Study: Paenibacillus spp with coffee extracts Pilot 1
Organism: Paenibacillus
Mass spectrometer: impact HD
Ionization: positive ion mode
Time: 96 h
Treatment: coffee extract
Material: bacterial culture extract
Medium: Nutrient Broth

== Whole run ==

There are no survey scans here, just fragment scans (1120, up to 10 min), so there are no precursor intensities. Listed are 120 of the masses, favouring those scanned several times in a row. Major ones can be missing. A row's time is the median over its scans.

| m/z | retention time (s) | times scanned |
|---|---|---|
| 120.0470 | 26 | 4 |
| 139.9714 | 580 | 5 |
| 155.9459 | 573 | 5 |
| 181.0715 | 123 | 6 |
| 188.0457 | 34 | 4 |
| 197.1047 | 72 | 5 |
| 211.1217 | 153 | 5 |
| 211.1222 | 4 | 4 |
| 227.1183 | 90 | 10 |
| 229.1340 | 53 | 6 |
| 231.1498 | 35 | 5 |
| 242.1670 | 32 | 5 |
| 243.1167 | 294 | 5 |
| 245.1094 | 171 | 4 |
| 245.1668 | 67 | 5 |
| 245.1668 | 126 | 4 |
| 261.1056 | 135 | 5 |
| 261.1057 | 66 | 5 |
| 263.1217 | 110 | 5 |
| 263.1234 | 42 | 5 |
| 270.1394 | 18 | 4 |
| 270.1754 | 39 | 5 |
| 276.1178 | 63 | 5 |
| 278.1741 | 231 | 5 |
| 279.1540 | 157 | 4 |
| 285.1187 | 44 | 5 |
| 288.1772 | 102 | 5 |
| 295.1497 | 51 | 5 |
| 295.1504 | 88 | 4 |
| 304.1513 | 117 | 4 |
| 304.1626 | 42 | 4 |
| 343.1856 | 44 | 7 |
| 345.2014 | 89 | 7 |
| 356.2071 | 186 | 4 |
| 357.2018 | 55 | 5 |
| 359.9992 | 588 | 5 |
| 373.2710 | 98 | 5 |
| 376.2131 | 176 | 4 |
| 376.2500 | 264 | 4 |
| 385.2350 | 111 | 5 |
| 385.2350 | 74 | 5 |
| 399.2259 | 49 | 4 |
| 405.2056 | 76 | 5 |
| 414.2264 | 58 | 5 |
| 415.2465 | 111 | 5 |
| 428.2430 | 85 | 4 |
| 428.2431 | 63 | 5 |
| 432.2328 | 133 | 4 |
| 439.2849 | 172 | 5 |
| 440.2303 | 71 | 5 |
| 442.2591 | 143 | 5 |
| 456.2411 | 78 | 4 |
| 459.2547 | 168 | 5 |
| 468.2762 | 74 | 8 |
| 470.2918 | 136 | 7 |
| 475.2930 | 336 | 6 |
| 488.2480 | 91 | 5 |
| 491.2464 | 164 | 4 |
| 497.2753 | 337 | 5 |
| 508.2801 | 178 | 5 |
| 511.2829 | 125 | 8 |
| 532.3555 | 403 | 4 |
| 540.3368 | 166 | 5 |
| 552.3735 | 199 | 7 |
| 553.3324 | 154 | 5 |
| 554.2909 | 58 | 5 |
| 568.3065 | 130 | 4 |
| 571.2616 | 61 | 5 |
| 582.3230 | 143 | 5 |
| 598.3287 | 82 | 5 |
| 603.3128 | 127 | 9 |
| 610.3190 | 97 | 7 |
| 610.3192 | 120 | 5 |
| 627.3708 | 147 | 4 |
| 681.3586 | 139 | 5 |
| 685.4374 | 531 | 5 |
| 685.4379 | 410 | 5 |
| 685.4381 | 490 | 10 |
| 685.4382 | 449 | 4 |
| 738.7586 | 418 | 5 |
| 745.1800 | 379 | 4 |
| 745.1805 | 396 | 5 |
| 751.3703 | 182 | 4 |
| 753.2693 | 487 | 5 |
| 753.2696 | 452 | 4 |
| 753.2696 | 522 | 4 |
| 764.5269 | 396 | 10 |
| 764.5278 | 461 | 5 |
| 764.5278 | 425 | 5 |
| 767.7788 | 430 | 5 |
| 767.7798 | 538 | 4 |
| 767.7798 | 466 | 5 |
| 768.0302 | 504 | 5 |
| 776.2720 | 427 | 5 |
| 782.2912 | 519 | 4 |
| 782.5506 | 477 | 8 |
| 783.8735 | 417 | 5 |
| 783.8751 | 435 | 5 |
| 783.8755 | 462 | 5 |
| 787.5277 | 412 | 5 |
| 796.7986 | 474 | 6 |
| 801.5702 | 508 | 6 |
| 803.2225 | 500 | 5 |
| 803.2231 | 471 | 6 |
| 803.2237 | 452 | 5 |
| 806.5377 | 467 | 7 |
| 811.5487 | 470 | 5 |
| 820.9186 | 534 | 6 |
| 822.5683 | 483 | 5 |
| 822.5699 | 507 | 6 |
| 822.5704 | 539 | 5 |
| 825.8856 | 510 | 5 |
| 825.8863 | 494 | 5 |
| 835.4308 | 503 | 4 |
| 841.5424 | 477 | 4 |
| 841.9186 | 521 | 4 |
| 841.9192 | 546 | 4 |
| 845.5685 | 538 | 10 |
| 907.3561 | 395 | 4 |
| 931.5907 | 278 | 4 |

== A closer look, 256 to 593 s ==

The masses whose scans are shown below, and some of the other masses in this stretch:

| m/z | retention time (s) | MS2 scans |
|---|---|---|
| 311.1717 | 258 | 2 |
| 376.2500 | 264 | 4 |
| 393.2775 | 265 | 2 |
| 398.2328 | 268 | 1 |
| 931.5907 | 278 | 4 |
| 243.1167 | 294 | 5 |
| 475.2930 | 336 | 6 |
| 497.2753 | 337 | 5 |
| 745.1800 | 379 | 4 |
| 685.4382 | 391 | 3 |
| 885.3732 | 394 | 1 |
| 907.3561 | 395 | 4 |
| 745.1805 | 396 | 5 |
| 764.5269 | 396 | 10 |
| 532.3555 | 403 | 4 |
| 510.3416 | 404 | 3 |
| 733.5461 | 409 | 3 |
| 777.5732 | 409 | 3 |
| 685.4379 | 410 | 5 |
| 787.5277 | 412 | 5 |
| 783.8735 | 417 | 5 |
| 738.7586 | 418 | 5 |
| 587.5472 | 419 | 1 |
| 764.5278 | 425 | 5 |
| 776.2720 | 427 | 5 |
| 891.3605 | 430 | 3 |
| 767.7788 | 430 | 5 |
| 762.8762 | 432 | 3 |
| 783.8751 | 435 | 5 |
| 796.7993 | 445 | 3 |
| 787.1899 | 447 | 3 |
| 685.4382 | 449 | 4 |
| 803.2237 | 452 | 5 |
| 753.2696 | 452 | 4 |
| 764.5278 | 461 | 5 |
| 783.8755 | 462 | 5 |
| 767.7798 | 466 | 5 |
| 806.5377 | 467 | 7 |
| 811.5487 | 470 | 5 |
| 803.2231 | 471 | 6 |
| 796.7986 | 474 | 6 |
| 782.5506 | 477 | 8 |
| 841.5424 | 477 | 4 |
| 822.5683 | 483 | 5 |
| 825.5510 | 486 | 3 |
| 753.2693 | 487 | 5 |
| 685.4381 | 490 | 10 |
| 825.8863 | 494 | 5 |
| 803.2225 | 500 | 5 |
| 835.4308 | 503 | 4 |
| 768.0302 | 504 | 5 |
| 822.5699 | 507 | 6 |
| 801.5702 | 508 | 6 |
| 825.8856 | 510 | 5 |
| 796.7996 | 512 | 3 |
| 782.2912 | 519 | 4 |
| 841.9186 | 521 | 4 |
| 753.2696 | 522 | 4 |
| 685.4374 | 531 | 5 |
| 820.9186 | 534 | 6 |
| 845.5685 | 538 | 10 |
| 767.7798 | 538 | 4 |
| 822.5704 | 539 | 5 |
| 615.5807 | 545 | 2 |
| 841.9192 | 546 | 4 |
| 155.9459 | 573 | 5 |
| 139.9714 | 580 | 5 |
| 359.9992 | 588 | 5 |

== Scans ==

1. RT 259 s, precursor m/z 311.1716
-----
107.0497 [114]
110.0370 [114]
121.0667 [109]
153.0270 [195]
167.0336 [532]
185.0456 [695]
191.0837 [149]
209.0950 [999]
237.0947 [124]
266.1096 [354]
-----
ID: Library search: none. No confident formula. By mass alone: 107.0497 C7H7O+.

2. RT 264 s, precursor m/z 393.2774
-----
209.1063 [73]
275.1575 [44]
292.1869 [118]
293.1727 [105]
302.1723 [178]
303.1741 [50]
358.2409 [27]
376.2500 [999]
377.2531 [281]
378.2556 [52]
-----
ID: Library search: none. Tentative formulas, best first: C19H41N2O4S+, score 0.47. Precursor loses NH3 to 376.2500.

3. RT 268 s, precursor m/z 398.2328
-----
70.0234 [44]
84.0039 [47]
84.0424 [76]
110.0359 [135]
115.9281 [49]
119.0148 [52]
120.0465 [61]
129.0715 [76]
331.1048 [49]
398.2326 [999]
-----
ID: Ion formula probably C24H32NO4+. A better scan would help confirm this.

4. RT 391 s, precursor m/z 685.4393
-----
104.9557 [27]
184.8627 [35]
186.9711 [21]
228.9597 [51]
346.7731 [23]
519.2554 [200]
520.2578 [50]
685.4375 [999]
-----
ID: Ion formula probably C42H63NaO4P+. This ion alone may not settle the call.

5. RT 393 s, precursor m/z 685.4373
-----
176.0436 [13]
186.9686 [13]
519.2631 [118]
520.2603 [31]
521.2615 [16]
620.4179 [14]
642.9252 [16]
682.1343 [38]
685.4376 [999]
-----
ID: Ion formula probably C42H63NaO4P+. This ion alone may not settle the call.

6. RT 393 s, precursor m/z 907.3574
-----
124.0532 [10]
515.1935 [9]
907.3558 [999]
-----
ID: Ion formula probably C42H60NaO20+. A better scan would help confirm this.

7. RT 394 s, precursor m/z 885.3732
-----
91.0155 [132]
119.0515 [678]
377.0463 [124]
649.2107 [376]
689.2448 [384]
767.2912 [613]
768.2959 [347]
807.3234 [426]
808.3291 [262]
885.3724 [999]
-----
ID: Ion formula probably C42H61O20+. This ion alone may not settle the call.

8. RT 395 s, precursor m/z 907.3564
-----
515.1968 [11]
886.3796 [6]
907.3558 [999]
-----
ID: Ion formula probably C42H60NaO20+. A better scan would help confirm this.

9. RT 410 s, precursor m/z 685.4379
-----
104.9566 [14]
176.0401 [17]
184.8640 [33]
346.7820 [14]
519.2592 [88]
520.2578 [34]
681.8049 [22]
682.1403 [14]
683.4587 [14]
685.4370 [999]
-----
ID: Ion formula probably C42H63NaO4P+. This ion alone may not settle the call.

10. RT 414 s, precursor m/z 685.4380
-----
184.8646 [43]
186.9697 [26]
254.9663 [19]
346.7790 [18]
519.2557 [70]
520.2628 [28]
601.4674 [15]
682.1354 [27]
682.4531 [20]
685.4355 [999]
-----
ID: Ion formula probably C42H63NaO4P+. This ion alone may not settle the call.

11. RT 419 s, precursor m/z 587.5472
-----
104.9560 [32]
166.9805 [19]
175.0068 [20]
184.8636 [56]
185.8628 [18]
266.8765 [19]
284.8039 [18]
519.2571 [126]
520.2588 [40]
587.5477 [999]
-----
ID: Reads as inorganic or metal-containing ion. A better scan would help confirm this.

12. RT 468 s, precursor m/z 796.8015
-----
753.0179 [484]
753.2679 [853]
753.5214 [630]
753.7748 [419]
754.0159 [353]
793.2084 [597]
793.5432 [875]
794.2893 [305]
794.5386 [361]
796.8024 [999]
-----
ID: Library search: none. No confident formula.

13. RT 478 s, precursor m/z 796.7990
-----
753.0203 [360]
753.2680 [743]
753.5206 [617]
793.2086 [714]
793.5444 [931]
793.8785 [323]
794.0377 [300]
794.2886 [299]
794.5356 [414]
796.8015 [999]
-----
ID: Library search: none. No confident formula.

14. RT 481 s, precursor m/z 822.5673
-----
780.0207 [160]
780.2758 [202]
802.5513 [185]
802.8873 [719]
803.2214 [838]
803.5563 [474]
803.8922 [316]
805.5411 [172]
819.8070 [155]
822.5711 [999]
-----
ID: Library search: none. No confident formula. Precursor loses NH3 to 805.5411.

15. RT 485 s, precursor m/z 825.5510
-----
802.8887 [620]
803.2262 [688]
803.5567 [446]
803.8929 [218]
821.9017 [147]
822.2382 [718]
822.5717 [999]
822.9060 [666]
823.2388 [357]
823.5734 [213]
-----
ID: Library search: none. No confident formula.

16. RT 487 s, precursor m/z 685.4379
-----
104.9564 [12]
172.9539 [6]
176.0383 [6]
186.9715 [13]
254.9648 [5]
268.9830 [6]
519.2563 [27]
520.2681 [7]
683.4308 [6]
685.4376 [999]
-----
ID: Ion formula probably C42H63NaO4P+. This ion alone may not settle the call.

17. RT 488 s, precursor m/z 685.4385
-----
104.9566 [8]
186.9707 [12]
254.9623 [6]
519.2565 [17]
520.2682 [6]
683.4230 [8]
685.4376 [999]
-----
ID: Ion formula probably C42H63NaO4P+. This ion alone may not settle the call.

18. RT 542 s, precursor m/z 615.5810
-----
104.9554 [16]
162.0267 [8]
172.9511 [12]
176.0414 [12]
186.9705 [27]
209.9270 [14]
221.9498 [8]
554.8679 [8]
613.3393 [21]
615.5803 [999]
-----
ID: Reads as inorganic or metal-containing ion.

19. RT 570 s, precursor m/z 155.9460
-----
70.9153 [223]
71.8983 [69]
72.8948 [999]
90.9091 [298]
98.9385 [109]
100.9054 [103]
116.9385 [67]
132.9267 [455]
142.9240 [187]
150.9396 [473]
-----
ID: Reads as inorganic or metal-containing ion.

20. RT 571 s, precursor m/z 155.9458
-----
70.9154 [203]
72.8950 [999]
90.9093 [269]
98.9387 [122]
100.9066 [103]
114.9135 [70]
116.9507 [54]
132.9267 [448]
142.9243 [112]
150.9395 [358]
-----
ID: Reads as inorganic or metal-containing ion.

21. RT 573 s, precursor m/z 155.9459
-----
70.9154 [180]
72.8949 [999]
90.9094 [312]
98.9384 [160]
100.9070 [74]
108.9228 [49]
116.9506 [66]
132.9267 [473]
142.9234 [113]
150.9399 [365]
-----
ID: Reads as inorganic or metal-containing ion.

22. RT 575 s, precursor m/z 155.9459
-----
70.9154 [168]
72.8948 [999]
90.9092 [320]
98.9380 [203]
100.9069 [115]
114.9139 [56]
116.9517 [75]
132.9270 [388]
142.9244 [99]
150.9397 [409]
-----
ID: Reads as inorganic or metal-containing ion.

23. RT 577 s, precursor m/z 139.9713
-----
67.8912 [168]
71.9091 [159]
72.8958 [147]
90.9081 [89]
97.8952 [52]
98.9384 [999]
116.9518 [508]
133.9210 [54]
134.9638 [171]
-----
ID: Reads as inorganic or metal-containing ion.

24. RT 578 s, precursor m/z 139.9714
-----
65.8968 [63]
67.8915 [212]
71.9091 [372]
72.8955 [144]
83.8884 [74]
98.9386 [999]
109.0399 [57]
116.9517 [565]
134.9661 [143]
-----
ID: Reads as inorganic or metal-containing ion.

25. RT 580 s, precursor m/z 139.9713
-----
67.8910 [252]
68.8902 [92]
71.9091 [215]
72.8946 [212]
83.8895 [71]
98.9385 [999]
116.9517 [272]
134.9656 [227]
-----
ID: Reads as inorganic or metal-containing ion.

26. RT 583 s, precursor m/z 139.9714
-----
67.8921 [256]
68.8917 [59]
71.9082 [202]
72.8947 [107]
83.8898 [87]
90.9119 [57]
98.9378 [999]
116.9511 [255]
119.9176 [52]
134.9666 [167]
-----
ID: Reads as inorganic or metal-containing ion.

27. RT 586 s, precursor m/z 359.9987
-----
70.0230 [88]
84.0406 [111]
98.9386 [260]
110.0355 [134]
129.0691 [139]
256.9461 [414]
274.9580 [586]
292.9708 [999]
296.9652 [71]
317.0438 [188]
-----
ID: Reads as inorganic or metal-containing ion.

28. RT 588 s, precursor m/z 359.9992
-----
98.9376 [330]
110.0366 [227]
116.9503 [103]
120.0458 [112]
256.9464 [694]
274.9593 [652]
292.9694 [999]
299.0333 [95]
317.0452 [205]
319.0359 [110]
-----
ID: Reads as inorganic or metal-containing ion.

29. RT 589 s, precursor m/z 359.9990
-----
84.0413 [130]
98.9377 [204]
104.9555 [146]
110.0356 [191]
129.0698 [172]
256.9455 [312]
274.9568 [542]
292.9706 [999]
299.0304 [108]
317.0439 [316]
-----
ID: Reads as inorganic or metal-containing ion.

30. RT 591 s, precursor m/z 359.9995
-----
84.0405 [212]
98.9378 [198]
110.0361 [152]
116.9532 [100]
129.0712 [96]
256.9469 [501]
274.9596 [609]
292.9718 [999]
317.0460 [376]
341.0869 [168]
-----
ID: Reads as inorganic or metal-containing ion.

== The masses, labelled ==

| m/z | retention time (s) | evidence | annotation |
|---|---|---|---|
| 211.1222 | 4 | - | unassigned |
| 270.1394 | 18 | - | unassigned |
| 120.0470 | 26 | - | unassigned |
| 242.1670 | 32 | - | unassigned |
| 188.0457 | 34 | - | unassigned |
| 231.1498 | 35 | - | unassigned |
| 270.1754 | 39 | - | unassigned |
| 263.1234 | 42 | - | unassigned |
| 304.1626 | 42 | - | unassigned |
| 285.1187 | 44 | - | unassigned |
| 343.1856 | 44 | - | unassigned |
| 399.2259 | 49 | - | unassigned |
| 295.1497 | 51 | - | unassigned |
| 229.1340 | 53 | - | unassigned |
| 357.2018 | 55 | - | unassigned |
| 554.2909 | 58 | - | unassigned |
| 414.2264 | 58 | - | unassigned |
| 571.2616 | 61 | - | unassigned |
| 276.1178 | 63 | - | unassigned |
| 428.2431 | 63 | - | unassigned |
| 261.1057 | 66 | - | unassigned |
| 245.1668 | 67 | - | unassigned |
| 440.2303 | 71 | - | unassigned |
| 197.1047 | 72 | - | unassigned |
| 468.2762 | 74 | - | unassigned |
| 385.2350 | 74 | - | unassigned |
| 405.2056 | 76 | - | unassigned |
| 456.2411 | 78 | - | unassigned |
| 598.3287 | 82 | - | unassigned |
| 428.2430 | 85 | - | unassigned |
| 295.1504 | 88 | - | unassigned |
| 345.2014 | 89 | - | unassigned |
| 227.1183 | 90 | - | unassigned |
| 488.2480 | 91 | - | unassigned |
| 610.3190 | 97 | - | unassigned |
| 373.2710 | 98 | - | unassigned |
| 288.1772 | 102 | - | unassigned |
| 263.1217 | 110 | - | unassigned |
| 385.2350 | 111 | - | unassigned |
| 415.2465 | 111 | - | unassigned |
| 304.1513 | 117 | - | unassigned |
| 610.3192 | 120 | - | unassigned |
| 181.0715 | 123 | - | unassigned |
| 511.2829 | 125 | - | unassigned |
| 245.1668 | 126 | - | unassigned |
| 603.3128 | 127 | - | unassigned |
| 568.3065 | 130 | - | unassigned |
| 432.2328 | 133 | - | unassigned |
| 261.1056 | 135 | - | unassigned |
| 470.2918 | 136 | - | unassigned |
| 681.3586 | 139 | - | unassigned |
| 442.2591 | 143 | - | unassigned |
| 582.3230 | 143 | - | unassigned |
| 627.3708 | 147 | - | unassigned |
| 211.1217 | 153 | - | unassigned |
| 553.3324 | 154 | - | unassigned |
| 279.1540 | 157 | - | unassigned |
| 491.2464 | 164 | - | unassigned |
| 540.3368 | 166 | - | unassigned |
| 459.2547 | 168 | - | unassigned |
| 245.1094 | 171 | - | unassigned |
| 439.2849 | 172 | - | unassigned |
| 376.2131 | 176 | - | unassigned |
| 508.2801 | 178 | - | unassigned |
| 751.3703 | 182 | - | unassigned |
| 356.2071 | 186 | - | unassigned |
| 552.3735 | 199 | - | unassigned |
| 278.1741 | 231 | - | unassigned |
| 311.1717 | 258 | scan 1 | unassigned |
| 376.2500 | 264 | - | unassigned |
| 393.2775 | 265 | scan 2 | unassigned |
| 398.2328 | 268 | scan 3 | tentatively C24H32NO4+ |
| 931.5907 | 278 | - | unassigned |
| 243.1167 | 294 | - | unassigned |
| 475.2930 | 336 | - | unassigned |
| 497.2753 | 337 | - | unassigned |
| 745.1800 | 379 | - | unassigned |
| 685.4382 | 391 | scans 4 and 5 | tentatively C42H63NaO4P+ |
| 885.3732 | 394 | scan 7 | tentatively C42H61O20+ |
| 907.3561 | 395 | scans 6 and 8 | tentatively C42H60NaO20+ |
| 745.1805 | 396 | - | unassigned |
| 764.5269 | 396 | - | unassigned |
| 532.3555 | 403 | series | probably an ethoxylated polymer, in a series with steps of C2H4O |
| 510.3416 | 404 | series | probably an ethoxylated polymer, in a series with steps of C2H4O |
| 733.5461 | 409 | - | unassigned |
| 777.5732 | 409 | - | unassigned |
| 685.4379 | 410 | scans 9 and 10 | tentatively C42H63NaO4P+ |
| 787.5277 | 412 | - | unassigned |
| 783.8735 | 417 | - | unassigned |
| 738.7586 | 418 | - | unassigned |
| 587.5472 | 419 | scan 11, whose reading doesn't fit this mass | unassigned |
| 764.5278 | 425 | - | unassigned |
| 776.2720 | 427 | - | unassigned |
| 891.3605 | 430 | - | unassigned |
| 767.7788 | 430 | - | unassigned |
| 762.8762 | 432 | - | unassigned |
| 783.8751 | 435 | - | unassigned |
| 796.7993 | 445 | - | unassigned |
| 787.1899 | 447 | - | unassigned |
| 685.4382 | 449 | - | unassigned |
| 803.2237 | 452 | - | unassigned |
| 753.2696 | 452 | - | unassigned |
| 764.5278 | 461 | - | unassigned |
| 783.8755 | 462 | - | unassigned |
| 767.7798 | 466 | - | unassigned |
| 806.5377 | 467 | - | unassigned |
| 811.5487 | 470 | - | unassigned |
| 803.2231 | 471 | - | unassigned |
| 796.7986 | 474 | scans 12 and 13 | unassigned |
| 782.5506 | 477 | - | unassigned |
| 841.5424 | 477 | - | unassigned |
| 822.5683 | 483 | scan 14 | unassigned |
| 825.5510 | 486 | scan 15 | unassigned |
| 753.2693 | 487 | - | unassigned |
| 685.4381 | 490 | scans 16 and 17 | tentatively C42H63NaO4P+ |
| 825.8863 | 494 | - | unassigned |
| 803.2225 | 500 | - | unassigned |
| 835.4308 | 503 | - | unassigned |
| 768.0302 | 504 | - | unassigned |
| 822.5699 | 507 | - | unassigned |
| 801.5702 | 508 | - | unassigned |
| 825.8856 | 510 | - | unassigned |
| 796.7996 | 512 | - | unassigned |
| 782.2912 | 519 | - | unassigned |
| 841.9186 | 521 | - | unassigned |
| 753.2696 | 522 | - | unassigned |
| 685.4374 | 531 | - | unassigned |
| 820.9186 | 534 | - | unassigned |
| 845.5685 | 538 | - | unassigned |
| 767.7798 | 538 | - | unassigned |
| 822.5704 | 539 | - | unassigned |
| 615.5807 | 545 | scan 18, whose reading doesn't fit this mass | unassigned |
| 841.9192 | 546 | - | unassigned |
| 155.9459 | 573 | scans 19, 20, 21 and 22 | probably an inorganic or metal-containing ion |
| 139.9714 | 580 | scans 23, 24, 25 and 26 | probably an inorganic or metal-containing ion |
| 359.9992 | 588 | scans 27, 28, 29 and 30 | probably an inorganic or metal-containing ion |